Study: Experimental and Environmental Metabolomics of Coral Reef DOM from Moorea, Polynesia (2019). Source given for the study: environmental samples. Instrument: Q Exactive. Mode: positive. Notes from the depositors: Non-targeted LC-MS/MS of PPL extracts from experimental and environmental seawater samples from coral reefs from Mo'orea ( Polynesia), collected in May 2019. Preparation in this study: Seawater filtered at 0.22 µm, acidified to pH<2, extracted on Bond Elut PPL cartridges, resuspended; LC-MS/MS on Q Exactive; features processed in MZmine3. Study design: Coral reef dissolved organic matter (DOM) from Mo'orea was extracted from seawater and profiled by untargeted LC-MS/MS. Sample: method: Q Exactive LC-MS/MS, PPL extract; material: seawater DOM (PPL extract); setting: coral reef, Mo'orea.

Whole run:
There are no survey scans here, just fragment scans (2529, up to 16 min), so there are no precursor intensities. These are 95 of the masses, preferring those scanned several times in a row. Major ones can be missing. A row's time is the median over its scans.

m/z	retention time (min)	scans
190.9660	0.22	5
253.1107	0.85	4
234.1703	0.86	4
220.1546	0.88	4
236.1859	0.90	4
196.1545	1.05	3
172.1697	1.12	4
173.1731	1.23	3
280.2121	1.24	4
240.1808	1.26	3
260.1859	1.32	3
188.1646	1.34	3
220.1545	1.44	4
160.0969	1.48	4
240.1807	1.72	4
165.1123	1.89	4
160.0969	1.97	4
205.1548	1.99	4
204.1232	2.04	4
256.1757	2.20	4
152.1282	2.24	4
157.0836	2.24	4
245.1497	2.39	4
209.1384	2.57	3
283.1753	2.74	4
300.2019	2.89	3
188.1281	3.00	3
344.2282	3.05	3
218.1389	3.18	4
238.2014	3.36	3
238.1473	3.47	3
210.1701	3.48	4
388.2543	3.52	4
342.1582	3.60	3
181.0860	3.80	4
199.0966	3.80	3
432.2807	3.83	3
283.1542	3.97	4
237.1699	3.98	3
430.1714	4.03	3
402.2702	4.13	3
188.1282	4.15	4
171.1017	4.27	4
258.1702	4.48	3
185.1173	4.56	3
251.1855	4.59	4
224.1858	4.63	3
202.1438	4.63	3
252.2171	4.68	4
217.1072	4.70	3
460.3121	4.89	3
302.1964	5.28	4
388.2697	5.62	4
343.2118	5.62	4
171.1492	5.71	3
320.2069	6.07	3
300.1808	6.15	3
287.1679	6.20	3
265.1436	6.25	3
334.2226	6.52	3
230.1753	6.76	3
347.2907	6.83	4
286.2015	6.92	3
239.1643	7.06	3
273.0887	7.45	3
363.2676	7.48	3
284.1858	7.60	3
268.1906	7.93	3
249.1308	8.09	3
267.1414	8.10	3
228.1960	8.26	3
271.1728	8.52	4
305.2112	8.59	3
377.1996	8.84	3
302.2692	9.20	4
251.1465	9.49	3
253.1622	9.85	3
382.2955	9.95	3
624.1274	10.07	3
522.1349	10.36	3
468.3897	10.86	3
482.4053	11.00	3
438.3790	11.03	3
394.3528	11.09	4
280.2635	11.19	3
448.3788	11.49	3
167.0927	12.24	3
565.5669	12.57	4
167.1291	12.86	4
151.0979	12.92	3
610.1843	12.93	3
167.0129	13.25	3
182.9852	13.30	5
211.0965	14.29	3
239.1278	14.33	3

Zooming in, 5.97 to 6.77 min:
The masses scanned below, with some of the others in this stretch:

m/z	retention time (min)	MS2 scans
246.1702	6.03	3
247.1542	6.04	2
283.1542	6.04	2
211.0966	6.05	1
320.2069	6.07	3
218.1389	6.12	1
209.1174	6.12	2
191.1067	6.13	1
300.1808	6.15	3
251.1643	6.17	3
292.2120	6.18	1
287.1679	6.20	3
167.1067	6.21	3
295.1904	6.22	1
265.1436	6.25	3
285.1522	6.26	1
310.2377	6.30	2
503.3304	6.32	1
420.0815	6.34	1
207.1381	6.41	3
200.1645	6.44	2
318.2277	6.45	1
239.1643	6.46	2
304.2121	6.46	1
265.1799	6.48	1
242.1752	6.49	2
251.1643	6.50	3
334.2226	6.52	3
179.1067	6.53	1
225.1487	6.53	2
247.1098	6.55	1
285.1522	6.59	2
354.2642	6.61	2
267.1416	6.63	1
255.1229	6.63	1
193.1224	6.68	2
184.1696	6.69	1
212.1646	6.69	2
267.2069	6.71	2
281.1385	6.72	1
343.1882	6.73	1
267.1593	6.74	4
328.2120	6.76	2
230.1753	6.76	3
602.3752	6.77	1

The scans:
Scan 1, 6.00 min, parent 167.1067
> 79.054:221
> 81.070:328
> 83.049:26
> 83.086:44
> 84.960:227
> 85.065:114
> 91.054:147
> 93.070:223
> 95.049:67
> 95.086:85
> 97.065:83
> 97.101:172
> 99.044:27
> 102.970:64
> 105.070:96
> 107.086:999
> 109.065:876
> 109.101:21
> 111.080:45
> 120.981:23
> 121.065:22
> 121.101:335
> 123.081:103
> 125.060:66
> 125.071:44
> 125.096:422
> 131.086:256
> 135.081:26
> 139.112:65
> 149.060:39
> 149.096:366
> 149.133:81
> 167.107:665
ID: Ion formula C10H15O2+; adduct and structure open. Estimated probability 1.00.
Fragment ions: 167.107 C10H15O2+ precursor | 149.096 C10H13O+ (loss of H2O) | 139.112 C9H15O+ (loss of CO) | 131.086 C10H11+ (loss of 2 H2O) | 125.096 C8H13O+ (loss of C2H2O) | 125.060 C7H9O2+ (loss of C3H6) | 123.081 C8H11O+ (loss of C2H4O) | 111.080 C7H11O+ (loss of C3H4O) | 109.065 C7H9O+ (loss of C3H6O) | 107.086 C8H11+ (loss of C2H4O2) | 105.070 C8H9+ (loss of C2H6O2) | 97.101 C7H13+ (loss of C3H2O2) | 97.065 C6H9O+ (loss of C4H6O) | 95.086 C7H11+ (loss of C3H4O2) | 95.049 C6H7O+ (loss of C4H8O) | 93.070 C7H9+ (loss of C3H6O2) | 91.054 C7H7+ (loss of C3H8O2) | 85.065 C5H9O+ (loss of C5H6O) | 83.086 C6H11+ (loss of C4H4O2) | 81.070 C6H9+ (loss of C4H6O2) | 79.054 C6H7+ (loss of C4H8O2)

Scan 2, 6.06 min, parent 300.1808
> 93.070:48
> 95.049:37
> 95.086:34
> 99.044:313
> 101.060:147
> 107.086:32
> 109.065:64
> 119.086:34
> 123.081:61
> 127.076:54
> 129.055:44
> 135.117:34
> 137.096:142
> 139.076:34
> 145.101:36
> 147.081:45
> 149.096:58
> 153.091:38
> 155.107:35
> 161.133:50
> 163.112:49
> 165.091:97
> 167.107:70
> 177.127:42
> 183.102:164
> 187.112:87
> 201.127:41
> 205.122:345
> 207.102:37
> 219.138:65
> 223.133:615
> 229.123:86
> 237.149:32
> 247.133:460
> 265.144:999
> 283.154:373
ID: Ion C15H26NO5+, likely [M+NH4]+ of C15H22O5; structure open. Estimated probability 0.99.
Candidates for C15H22O5 [M+NH4]+, with the chance of each: 2,5,8,11,14-Pentadecanepentone, CC(=O)CCC(=O)CCC(=O)CCC(=O)CCC(C)=O 0.13 | something else 0.87
Fragment ions: 283.154 C15H23O5+ (loss of NH3) | 265.144 C15H21O4+ (loss of H2O + NH3) | 247.133 C15H19O3+ (loss of 2 H2O + NH3) | 229.123 C15H17O2+ | 223.133 C13H19O3+ (loss of C2H7NO2) | 219.138 C14H19O2+ | 205.122 C13H17O2+ | 201.127 C14H17O+ | 187.112 C13H15O+ | 183.102 C10H15O3+ | 177.127 C12H17O+ | 167.107 C10H15O2+ | 165.091 C10H13O2+ | 163.112 C11H15O+ | 161.133 C12H17+ | 149.096 C10H13O+ | 147.081 C10H11O+ | 137.096 C9H13O+ | 129.055 C6H9O3+ | 127.076 C7H11O2+ | 123.081 C8H11O+ | 109.065 C7H9O+ | 101.060 C5H9O2+ | 99.044 C5H7O2+ | 93.070 C7H9+

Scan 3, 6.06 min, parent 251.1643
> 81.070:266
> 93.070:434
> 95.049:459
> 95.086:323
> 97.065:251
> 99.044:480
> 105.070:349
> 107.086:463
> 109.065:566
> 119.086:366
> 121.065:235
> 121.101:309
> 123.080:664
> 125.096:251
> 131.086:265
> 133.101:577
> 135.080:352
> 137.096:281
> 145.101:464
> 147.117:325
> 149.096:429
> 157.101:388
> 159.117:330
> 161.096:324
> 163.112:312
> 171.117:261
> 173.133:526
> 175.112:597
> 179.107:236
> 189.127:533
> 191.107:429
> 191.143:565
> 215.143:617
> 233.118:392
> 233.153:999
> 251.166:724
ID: [M+H]+ of C15H22O3. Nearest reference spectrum 6,7-bis(hydroxymethyl)-4,9a-dimethyl-2,7,8,9-tetrahydro-1H-benzo[7]annulen-3-one, CC1=C2C=C(CO)C(CO)CCC2(C)CCC1=O; the fit is partial, so an isomer is as likely.
Fragment ions: 251.166 C15H23O3+ precursor | 233.153 C15H21O2+ (loss of H2O) | 215.143 C15H19O+ (loss of 2 H2O) | 191.143 C13H19O+ (loss of C2H4O2) | 189.127 C13H17O+ (loss of C2H6O2) | 175.112 C12H15O+ (loss of C3H8O2) | 173.133 C13H17+ (loss of C2H6O3) | 171.117 C13H15+ | 161.096 C11H13O+ (loss of C4H10O2) | 159.117 C12H15+ (loss of C3H8O3) | 157.101 C12H13+ | 147.117 C11H15+ | 145.101 C11H13+ | 137.096 C9H13O+ | 135.080 C9H11O+ | 133.101 C10H13+ | 131.086 C10H11+ | 123.080 C8H11O+ | 119.086 C9H11+ | 109.065 C7H9O+ | 107.086 C8H11+ | 105.070 C8H9+ | 97.065 C6H9O+ | 95.086 C7H11+ | 93.070 C7H9+ | 81.070 C6H9+

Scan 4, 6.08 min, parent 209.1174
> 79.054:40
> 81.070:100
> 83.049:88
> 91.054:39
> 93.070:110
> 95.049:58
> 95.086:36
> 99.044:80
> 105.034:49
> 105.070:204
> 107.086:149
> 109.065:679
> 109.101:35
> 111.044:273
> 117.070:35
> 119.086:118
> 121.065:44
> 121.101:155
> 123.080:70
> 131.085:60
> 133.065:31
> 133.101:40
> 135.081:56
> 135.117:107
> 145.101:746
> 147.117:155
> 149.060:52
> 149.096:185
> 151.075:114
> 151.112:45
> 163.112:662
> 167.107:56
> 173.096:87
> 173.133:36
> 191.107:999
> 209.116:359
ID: Ion formula C12H17O3+; adduct and structure open. Estimated probability 1.00.
Fragment ions: 209.116 C12H17O3+ precursor | 191.107 C12H15O2+ (loss of H2O) | 173.096 C12H13O+ (loss of 2 H2O) | 167.107 C10H15O2+ (loss of C2H2O) | 163.112 C11H15O+ (loss of CH2O2) | 151.112 C10H15O+ (loss of C2H2O2) | 151.075 C9H11O2+ (loss of C3H6O) | 149.096 C10H13O+ (loss of C2H4O2) | 149.060 C9H9O2+ (loss of C3H8O) | 147.117 C11H15+ (loss of CH2O3) | 145.101 C11H13+ (loss of CH2O2 + H2O) | 135.117 C10H15+ (loss of C2H2O3) | 135.081 C9H11O+ (loss of C3H6O2) | 131.085 C10H11+ (loss of C2H6O3) | 123.080 C8H11O+ (loss of C4H6O2) | 121.065 C8H9O+ (loss of C4H8O2) | 119.086 C9H11+ (loss of C3H6O3) | 111.044 C6H7O2+ (loss of C6H10O) | 109.065 C7H9O+ | 107.086 C8H11+ | 105.070 C8H9+ | 105.034 C7H5O+ | 99.044 C5H7O2+ | 95.049 C6H7O+ | 93.070 C7H9+ | 83.049 C5H7O+ | 81.070 C6H9+

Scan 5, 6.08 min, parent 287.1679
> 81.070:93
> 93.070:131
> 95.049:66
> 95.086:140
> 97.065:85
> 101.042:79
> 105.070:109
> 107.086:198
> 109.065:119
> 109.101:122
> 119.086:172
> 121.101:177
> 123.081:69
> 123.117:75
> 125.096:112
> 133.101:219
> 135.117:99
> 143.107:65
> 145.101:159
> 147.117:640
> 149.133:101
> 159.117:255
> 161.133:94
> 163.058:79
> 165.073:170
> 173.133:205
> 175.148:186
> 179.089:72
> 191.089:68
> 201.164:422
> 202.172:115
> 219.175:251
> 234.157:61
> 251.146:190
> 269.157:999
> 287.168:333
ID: Ion C15H27O3S+, likely [M+H]+ of C15H26O3S; structure open. Estimated probability 0.87.
Fragment ions: 287.168 C15H27O3S+ precursor | 269.157 C15H25O2S+ (loss of H2O) | 251.146 C15H23OS+ (loss of 2 H2O) | 219.175 C15H23O+ | 202.172 C15H22+• | 201.164 C15H21+ | 191.089 C12H15S+ | 175.148 C13H19+ | 173.133 C13H17+ | 161.133 C12H17+ | 159.117 C12H15+ | 149.133 C11H17+ | 147.117 C11H15+ | 145.101 C11H13+ | 143.107 C8H15O2+ | 135.117 C10H15+ | 133.101 C10H13+ | 125.096 C8H13O+ | 123.117 C9H15+ | 123.081 C8H11O+ | 119.086 C9H11+ | 109.101 C8H13+ | 109.065 C7H9O+ | 107.086 C8H11+ | 105.070 C8H9+ | 101.042 C5H9S+ | 97.065 C6H9O+ | 95.086 C7H11+ | 95.049 C6H7O+ | 93.070 C7H9+ | 81.070 C6H9+

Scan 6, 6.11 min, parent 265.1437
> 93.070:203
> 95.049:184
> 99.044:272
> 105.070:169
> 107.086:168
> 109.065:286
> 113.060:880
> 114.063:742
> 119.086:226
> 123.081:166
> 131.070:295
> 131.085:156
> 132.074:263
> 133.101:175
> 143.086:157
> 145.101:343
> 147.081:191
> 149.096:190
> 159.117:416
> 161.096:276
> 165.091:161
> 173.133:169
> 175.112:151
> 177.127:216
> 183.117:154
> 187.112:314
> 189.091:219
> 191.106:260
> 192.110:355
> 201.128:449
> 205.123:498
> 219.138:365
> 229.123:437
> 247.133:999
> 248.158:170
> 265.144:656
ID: Ion formula C15H21O4+; adduct and structure open. Estimated probability 1.00.
Fragment ions: 265.144 C15H21O4+ precursor | 247.133 C15H19O3+ (loss of H2O) | 229.123 C15H17O2+ (loss of 2 H2O) | 219.138 C14H19O2+ (loss of CH2O2) | 205.123 C13H17O2+ (loss of C2H4O2) | 201.128 C14H17O+ (loss of CH2O2 + H2O) | 191.106 C12H15O2+ (loss of C3H6O2) | 189.091 C12H13O2+ (loss of C3H8O2) | 187.112 C13H15O+ (loss of C2H6O3) | 183.117 C14H15+ | 177.127 C12H17O+ (loss of C3H4O3) | 175.112 C12H15O+ (loss of C3H6O3) | 173.133 C13H17+ (loss of C2H4O4) | 165.091 C10H13O2+ | 161.096 C11H13O+ | 159.117 C12H15+ | 149.096 C10H13O+ | 147.081 C10H11O+ | 145.101 C11H13+ | 143.086 C11H11+ | 133.101 C10H13+ | 131.085 C10H11+ | 131.070 C6H11O3+ | 123.081 C8H11O+ | 119.086 C9H11+ | 113.060 C6H9O2+ | 109.065 C7H9O+ | 107.086 C8H11+ | 105.070 C8H9+ | 99.044 C5H7O2+ | 95.049 C6H7O+ | 93.070 C7H9+

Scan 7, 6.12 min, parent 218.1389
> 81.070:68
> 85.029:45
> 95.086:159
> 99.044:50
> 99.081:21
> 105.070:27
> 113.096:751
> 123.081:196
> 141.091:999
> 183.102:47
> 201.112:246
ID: Ion formula C10H20NO4+; adduct and structure open. Estimated probability 1.00.
Fragment ions: 201.112 C10H17O4+ (loss of NH3) | 183.102 C10H15O3+ (loss of H2O + NH3) | 141.091 C8H13O2+ (loss of C2H7NO2) | 123.081 C8H11O+ | 113.096 C7H13O+ | 99.044 C5H7O2+ | 95.086 C7H11+ | 85.029 C4H5O2+ | 81.070 C6H9+

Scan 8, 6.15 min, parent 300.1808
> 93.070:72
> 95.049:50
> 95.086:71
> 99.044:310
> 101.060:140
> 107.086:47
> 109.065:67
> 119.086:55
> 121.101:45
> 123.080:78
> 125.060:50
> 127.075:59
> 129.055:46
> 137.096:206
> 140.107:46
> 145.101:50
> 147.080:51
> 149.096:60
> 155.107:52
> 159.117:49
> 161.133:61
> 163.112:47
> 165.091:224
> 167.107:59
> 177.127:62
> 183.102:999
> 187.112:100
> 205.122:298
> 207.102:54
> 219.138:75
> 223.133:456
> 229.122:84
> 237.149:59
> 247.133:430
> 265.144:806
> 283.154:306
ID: Ion C15H26NO5+, likely [M+NH4]+ of C15H22O5; structure open. Estimated probability 0.99.
Fragment ions: 283.154 C15H23O5+ (loss of NH3) | 265.144 C15H21O4+ (loss of H2O + NH3) | 247.133 C15H19O3+ (loss of 2 H2O + NH3) | 237.149 C14H21O3+ (loss of CH5NO2) | 229.122 C15H17O2+ | 223.133 C13H19O3+ (loss of C2H7NO2) | 219.138 C14H19O2+ | 207.102 C12H15O3+ | 205.122 C13H17O2+ | 187.112 C13H15O+ | 183.102 C10H15O3+ | 177.127 C12H17O+ | 167.107 C10H15O2+ | 165.091 C10H13O2+ | 163.112 C11H15O+ | 161.133 C12H17+ | 159.117 C12H15+ | 155.107 C9H15O2+ | 149.096 C10H13O+ | 147.080 C10H11O+ | 145.101 C11H13+ | 137.096 C9H13O+ | 129.055 C6H9O3+ | 127.075 C7H11O2+ | 125.060 C7H9O2+ | 123.080 C8H11O+ | 119.086 C9H11+ | 109.065 C7H9O+ | 107.086 C8H11+ | 101.060 C5H9O2+ | 99.044 C5H7O2+ | 95.086 C7H11+ | 95.049 C6H7O+ | 93.070 C7H9+

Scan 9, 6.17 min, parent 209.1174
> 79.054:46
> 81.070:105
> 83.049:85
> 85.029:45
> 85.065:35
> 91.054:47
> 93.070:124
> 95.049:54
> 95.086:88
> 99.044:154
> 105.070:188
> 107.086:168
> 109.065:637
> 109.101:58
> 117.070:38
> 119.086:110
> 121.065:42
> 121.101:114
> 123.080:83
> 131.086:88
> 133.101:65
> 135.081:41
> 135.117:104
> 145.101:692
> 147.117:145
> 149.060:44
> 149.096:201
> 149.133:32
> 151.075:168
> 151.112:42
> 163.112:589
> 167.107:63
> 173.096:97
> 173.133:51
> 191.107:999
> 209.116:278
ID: Ion formula C12H17O3+; adduct and structure open. Estimated probability 1.00.
Fragment ions: 209.116 C12H17O3+ precursor | 191.107 C12H15O2+ (loss of H2O) | 173.096 C12H13O+ (loss of 2 H2O) | 167.107 C10H15O2+ (loss of C2H2O) | 163.112 C11H15O+ (loss of CH2O2) | 151.112 C10H15O+ (loss of C2H2O2) | 151.075 C9H11O2+ (loss of C3H6O) | 149.096 C10H13O+ (loss of C2H4O2) | 149.060 C9H9O2+ (loss of C3H8O) | 147.117 C11H15+ (loss of CH2O3) | 145.101 C11H13+ (loss of CH2O2 + H2O) | 135.117 C10H15+ (loss of C2H2O3) | 135.081 C9H11O+ (loss of C3H6O2) | 133.101 C10H13+ (loss of C2H4O3) | 131.086 C10H11+ (loss of C2H6O3) | 123.080 C8H11O+ (loss of C4H6O2) | 121.065 C8H9O+ (loss of C4H8O2) | 119.086 C9H11+ (loss of C3H6O3) | 109.101 C8H13+ | 109.065 C7H9O+ | 107.086 C8H11+ | 105.070 C8H9+ | 99.044 C5H7O2+ | 95.086 C7H11+ | 95.049 C6H7O+ | 93.070 C7H9+ | 91.054 C7H7+ | 85.029 C4H5O2+ | 83.049 C5H7O+ | 81.070 C6H9+ | 79.054 C6H7+

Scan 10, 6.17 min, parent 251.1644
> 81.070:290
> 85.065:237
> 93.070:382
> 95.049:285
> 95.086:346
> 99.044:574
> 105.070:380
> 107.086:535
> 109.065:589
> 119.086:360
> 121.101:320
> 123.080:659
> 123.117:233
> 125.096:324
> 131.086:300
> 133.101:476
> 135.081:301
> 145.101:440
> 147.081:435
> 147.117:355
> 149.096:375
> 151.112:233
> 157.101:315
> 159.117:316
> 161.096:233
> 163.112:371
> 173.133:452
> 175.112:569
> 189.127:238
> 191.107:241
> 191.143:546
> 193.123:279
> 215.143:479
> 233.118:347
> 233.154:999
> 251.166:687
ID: Level 3: related to the [M+H-H2O]+ ion of 5-hydroxyculmorin, CC1(C)C(O)CCC2(C)C3C(O)CC2(C)C(O)C31, with +O -H2 (+13.9793 Da). That gives C15H23O3+. Treat the relationship as a lead only.
Fragment ions: 251.166 C15H23O3+ precursor | 233.154 C15H21O2+ (loss of H2O) | 215.143 C15H19O+ (loss of 2 H2O) | 191.143 C13H19O+ (loss of C2H4O2) | 191.107 C12H15O2+ (loss of C3H8O) | 189.127 C13H17O+ (loss of C2H6O2) | 175.112 C12H15O+ (loss of C3H8O2) | 173.133 C13H17+ (loss of C2H6O3) | 163.112 C11H15O+ (loss of C4H8O2) | 161.096 C11H13O+ (loss of C4H10O2) | 159.117 C12H15+ (loss of C3H8O3) | 151.112 C10H15O+ | 149.096 C10H13O+ | 147.117 C11H15+ | 147.081 C10H11O+ | 145.101 C11H13+ | 135.081 C9H11O+ | 133.101 C10H13+ | 131.086 C10H11+ | 125.096 C8H13O+ | 123.117 C9H15+ | 123.080 C8H11O+ | 119.086 C9H11+ | 109.065 C7H9O+ | 107.086 C8H11+ | 105.070 C8H9+ | 99.044 C5H7O2+ | 95.086 C7H11+ | 95.049 C6H7O+ | 93.070 C7H9+ | 85.065 C5H9O+ | 81.070 C6H9+

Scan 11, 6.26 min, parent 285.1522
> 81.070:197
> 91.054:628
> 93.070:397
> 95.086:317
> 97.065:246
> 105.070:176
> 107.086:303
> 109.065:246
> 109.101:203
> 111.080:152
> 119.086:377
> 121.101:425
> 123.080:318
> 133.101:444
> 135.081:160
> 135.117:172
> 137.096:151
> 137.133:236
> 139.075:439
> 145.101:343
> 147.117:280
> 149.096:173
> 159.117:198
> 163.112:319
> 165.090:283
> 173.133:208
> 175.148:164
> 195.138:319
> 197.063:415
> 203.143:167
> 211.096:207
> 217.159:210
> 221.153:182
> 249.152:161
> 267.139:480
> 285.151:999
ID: Ion C15H25O3S+, likely [M+H]+ of C15H24O3S; structure open. A better scan would help confirm this. Estimated probability 0.82.
Fragment ions: 285.151 C15H25O3S+ precursor | 221.153 C14H21O2+ (loss of CH4OS) | 217.159 C15H21O+ | 203.143 C14H19O+ | 197.063 C10H13O2S+ (loss of C5H12O) | 195.138 C12H19O2+ (loss of C3H6OS) | 175.148 C13H19+ | 173.133 C13H17+ | 165.090 C10H13O2+ | 163.112 C11H15O+ | 159.117 C12H15+ | 149.096 C10H13O+ | 147.117 C11H15+ | 145.101 C11H13+ | 139.075 C8H11O2+ | 137.133 C10H17+ | 137.096 C9H13O+ | 135.117 C10H15+ | 135.081 C9H11O+ | 133.101 C10H13+ | 123.080 C8H11O+ | 119.086 C9H11+ | 111.080 C7H11O+ | 109.101 C8H13+ | 109.065 C7H9O+ | 107.086 C8H11+ | 105.070 C8H9+ | 97.065 C6H9O+ | 95.086 C7H11+ | 93.070 C7H9+ | 91.054 C7H7+ | 81.070 C6H9+

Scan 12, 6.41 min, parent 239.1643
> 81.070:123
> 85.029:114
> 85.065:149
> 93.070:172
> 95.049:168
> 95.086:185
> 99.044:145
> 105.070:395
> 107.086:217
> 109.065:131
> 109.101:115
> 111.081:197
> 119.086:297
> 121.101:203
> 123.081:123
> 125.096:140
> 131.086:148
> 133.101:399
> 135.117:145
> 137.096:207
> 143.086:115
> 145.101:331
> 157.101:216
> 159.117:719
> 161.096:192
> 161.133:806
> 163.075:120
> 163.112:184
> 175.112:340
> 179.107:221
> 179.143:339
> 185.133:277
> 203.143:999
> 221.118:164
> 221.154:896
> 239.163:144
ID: Ion C14H23O3+, likely [M+H]+ of C14H22O3; structure open. Estimated probability 0.73.
Fragment ions: 239.163 C14H23O3+ precursor | 221.154 C14H21O2+ (loss of H2O) | 203.143 C14H19O+ (loss of 2 H2O) | 185.133 C14H17+ (loss of 3 H2O) | 179.143 C12H19O+ (loss of C2H4O2) | 179.107 C11H15O2+ (loss of C3H8O) | 175.112 C12H15O+ | 163.112 C11H15O+ (loss of C3H8O2) | 161.133 C12H17+ (loss of C2H6O3) | 161.096 C11H13O+ | 159.117 C12H15+ | 157.101 C12H13+ | 145.101 C11H13+ | 143.086 C11H11+ | 137.096 C9H13O+ | 135.117 C10H15+ | 133.101 C10H13+ | 131.086 C10H11+ | 125.096 C8H13O+ | 123.081 C8H11O+ | 119.086 C9H11+ | 111.081 C7H11O+ | 109.101 C8H13+ | 109.065 C7H9O+ | 107.086 C8H11+ | 105.070 C8H9+ | 99.044 C5H7O2+ | 95.086 C7H11+ | 95.049 C6H7O+ | 93.070 C7H9+ | 85.065 C5H9O+ | 85.029 C4H5O2+ | 81.070 C6H9+

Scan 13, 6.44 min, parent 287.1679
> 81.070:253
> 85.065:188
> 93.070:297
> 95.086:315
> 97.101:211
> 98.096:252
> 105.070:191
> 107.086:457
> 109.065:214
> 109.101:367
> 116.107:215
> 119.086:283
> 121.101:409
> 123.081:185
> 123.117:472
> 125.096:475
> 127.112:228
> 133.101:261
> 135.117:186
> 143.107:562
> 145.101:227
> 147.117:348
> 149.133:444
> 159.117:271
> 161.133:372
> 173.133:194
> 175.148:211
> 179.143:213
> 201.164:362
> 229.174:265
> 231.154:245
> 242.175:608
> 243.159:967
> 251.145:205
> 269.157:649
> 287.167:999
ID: Ion C15H27O3S+, likely [M+H]+ of C15H26O3S; structure open. Estimated probability 0.83.
Fragment ions: 287.167 C15H27O3S+ precursor | 269.157 C15H25O2S+ (loss of H2O) | 201.164 C15H21+ | 179.143 C12H19O+ | 175.148 C13H19+ | 173.133 C13H17+ | 161.133 C12H17+ | 159.117 C12H15+ | 149.133 C11H17+ | 147.117 C11H15+ | 145.101 C11H13+ | 143.107 C8H15O2+ | 135.117 C10H15+ | 133.101 C10H13+ | 127.112 C8H15O+ | 125.096 C8H13O+ | 123.117 C9H15+ | 123.081 C8H11O+ | 119.086 C9H11+ | 109.101 C8H13+ | 109.065 C7H9O+ | 107.086 C8H11+ | 105.070 C8H9+ | 97.101 C7H13+ | 95.086 C7H11+ | 93.070 C7H9+ | 85.065 C5H9O+ | 81.070 C6H9+

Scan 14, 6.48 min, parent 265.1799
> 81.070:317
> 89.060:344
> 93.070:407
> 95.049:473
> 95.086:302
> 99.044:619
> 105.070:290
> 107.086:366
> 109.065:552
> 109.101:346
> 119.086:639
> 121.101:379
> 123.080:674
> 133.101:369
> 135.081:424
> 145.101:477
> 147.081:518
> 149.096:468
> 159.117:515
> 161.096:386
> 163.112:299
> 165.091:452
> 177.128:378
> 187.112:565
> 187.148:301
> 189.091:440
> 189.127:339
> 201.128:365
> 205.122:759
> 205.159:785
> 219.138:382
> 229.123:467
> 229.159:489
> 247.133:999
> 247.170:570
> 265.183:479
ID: Ion formula C16H25O3+; adduct and structure open. Estimated probability 1.00.
Fragment ions: 247.170 C16H23O2+ (loss of H2O) | 229.159 C16H21O+ (loss of 2 H2O) | 219.138 C14H19O2+ (loss of C2H6O) | 205.159 C14H21O+ (loss of C2H4O2) | 205.122 C13H17O2+ (loss of C3H8O) | 201.128 C14H17O+ | 189.127 C13H17O+ (loss of C3H8O2) | 187.148 C14H19+ (loss of C2H6O3) | 187.112 C13H15O+ | 177.128 C12H17O+ (loss of C4H8O2) | 165.091 C10H13O2+ | 163.112 C11H15O+ | 161.096 C11H13O+ | 159.117 C12H15+ | 149.096 C10H13O+ | 147.081 C10H11O+ | 145.101 C11H13+ | 135.081 C9H11O+ | 133.101 C10H13+ | 123.080 C8H11O+ | 119.086 C9H11+ | 109.101 C8H13+ | 109.065 C7H9O+ | 107.086 C8H11+ | 105.070 C8H9+ | 99.044 C5H7O2+ | 95.086 C7H11+ | 95.049 C6H7O+ | 93.070 C7H9+ | 81.070 C6H9+

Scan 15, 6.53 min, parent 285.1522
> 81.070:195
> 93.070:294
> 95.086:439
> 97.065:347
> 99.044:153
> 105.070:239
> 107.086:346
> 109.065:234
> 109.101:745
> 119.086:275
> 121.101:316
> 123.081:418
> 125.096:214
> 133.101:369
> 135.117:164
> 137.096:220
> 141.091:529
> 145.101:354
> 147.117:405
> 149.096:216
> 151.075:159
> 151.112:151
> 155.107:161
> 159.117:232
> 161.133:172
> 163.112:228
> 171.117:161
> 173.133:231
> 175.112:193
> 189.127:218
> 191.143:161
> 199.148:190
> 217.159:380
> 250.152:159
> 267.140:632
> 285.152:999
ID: Ion C15H25O3S+, likely [M+H]+ of C15H24O3S; structure open. A better scan would help confirm this. Estimated probability 0.84.
Fragment ions: 285.152 C15H25O3S+ precursor | 217.159 C15H21O+ | 199.148 C15H19+ | 191.143 C13H19O+ (loss of C2H6O2S) | 189.127 C13H17O+ | 175.112 C12H15O+ | 173.133 C13H17+ | 171.117 C13H15+ | 163.112 C11H15O+ | 161.133 C12H17+ | 159.117 C12H15+ | 155.107 C9H15O2+ | 151.112 C10H15O+ | 151.075 C9H11O2+ | 149.096 C10H13O+ | 147.117 C11H15+ | 145.101 C11H13+ | 141.091 C8H13O2+ | 137.096 C9H13O+ | 135.117 C10H15+ | 133.101 C10H13+ | 125.096 C8H13O+ | 123.081 C8H11O+ | 119.086 C9H11+ | 109.101 C8H13+ | 109.065 C7H9O+ | 107.086 C8H11+ | 105.070 C8H9+ | 99.044 C5H7O2+ | 97.065 C6H9O+ | 95.086 C7H11+ | 93.070 C7H9+ | 81.070 C6H9+

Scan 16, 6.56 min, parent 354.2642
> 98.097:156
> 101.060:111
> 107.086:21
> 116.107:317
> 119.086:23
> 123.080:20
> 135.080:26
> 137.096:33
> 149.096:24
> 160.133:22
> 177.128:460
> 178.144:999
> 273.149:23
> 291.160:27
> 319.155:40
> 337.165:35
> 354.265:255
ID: Ion C20H36NO4+, likely [M+H]+ of C20H35NO4; structure open. Estimated probability 0.87. Class: Benzene and substituted derivatives.
Fragment ions: 354.265 C20H36NO4+ precursor | 178.144 C8H20NO3+ | 177.128 C12H17O+ | 116.107 C6H14NO+ | 101.060 C5H9O2+ | 98.097 C6H12N+

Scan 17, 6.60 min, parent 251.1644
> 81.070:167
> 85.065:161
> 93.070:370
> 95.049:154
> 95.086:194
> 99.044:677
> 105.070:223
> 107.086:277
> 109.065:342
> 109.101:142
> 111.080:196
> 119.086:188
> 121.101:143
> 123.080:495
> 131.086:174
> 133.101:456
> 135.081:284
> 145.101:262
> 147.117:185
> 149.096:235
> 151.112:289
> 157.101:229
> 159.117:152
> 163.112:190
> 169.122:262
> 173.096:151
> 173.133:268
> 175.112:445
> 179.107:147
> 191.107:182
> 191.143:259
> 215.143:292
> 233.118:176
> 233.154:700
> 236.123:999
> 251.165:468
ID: Ion C15H23O3+, likely [M+H]+ of C15H22O3; structure open. Estimated probability 0.78.
Fragment ions: 251.165 C15H23O3+ precursor | 233.154 C15H21O2+ (loss of H2O) | 215.143 C15H19O+ (loss of 2 H2O) | 191.143 C13H19O+ (loss of C2H4O2) | 191.107 C12H15O2+ (loss of C3H8O) | 179.107 C11H15O2+ (loss of C4H8O) | 175.112 C12H15O+ (loss of C3H8O2) | 173.133 C13H17+ (loss of C2H6O3) | 173.096 C12H13O+ | 169.122 C10H17O2+ (loss of C5H6O) | 163.112 C11H15O+ (loss of C4H8O2) | 159.117 C12H15+ (loss of C3H8O3) | 157.101 C12H13+ | 151.112 C10H15O+ | 149.096 C10H13O+ | 147.117 C11H15+ | 145.101 C11H13+ | 135.081 C9H11O+ | 133.101 C10H13+ | 131.086 C10H11+ | 123.080 C8H11O+ | 119.086 C9H11+ | 111.080 C7H11O+ | 109.101 C8H13+ | 109.065 C7H9O+ | 107.086 C8H11+ | 105.070 C8H9+ | 99.044 C5H7O2+ | 95.086 C7H11+ | 95.049 C6H7O+ | 93.070 C7H9+ | 85.065 C5H9O+ | 81.070 C6H9+

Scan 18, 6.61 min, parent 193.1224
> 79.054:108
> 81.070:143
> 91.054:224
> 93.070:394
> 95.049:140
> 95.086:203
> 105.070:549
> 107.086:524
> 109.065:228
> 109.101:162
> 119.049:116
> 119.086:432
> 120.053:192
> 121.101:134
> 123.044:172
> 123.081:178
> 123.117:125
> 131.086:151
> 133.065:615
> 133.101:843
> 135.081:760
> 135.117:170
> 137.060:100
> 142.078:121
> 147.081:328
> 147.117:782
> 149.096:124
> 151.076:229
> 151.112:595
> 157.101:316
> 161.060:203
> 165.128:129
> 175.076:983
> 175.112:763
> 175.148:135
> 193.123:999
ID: Ion formula C12H17O2+; adduct and structure open. Estimated probability 1.00.
Fragment ions: 193.123 C12H17O2+ precursor | 175.112 C12H15O+ (loss of H2O) | 165.128 C11H17O+ (loss of CO) | 157.101 C12H13+ (loss of 2 H2O) | 151.112 C10H15O+ (loss of C2H2O) | 151.076 C9H11O2+ (loss of C3H6) | 149.096 C10H13O+ (loss of C2H4O) | 147.117 C11H15+ (loss of CH2O2) | 147.081 C10H11O+ (loss of C2H6O) | 142.078 C11H10+• | 137.060 C8H9O2+ (loss of C4H8) | 135.117 C10H15+ (loss of C2H2O2) | 135.081 C9H11O+ (loss of C3H6O) | 133.101 C10H13+ (loss of C2H4O2) | 133.065 C9H9O+ (loss of C3H8O) | 131.086 C10H11+ (loss of C2H6O2) | 123.117 C9H15+ (loss of C3H2O2) | 123.081 C8H11O+ (loss of C4H6O) | 123.044 C7H7O2+ (loss of C5H10) | 119.086 C9H11+ (loss of C3H6O2) | 119.049 C8H7O+ (loss of C4H10O) | 109.101 C8H13+ (loss of C4H4O2) | 109.065 C7H9O+ (loss of C5H8O) | 107.086 C8H11+ (loss of C4H6O2) | 105.070 C8H9+ (loss of C4H8O2) | 95.086 C7H11+ (loss of C5H6O2) | 95.049 C6H7O+ (loss of C6H10O) | 93.070 C7H9+ | 91.054 C7H7+ | 81.070 C6H9+ | 79.054 C6H7+

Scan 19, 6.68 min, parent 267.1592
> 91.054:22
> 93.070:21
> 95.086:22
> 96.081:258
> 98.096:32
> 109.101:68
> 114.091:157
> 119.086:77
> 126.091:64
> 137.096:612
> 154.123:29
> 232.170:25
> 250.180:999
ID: Ion C15H23O4+, likely [M+H]+ of C15H22O4; structure open. Some main peaks are unassigned, so the spectrum may be mixed.

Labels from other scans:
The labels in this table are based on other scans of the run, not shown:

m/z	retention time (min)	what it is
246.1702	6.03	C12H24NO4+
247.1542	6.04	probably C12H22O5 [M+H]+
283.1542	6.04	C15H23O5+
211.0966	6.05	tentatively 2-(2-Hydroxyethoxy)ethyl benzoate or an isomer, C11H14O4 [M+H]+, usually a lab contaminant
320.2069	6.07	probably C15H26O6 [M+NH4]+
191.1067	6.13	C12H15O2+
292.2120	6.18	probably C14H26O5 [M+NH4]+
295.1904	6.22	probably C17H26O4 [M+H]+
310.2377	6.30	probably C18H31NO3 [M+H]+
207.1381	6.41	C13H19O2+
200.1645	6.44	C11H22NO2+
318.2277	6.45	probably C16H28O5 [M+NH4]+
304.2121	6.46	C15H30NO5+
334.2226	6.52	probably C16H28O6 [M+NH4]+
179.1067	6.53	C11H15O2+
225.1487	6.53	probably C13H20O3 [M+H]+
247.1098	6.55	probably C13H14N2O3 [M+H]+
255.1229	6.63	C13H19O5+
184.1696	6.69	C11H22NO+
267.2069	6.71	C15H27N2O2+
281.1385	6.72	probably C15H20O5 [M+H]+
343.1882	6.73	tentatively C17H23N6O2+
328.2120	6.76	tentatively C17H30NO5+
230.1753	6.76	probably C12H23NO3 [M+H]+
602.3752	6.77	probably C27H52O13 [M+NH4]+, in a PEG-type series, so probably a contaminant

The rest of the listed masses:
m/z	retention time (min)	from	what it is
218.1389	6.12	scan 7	C10H20NO4+
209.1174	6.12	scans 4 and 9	C12H17O3+
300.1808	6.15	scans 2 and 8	probably C15H22O5 [M+NH4]+
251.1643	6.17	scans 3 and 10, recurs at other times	tentatively 6,7-bis(hydroxymethyl)-4,9a-dimethyl-2,7,8,9-tetrahydro-1H-benzo[7]annulen-3-one or an isomer, C15H22O3 [M+H]+ (perhaps background, or a peak's tail)
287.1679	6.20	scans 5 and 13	probably C15H26O3S [M+H]+
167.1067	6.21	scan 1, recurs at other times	C10H15O2+ (perhaps background, or a peak's tail)
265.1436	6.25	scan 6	C15H21O4+
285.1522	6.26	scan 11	probably C15H24O3S [M+H]+
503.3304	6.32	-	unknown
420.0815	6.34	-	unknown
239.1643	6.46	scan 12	probably C14H22O3 [M+H]+
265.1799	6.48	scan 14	C16H25O3+
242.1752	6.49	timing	probably [M+NH4]+ of the molecule that gives 225.1487 (C13H20O3)
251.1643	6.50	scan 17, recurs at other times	probably C15H22O3 [M+H]+ (perhaps background, or a peak's tail)
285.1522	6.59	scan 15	probably C15H24O3S [M+H]+
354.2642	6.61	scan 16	probably C20H35NO4 [M+H]+
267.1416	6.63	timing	probably [M+H-H2O]+ of the molecule that gives 285.1522 (C15H24O3S)
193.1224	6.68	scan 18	C12H17O2+
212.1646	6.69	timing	probably [M+H-H2O]+ of the molecule that gives 230.1753 (C12H23NO3)
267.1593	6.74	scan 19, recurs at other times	probably C15H22O4 [M+H]+ (the spectrum may be mixed) (perhaps background, or a peak's tail)

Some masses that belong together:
- At 6.53 min, 2 masses probably come from one molecule, C13H20O3: 225.1487 [M+H]+ and 242.1752 [M+NH4]+.
- At 6.59 min, 2 masses probably come from one molecule, C15H24O3S: 285.1522 [M+H]+ and 267.1416 [M+H-H2O]+.
- At 6.76 min, 2 masses probably come from one molecule, C12H23NO3: 230.1753 [M+H]+ and 212.1646 [M+H-H2O]+.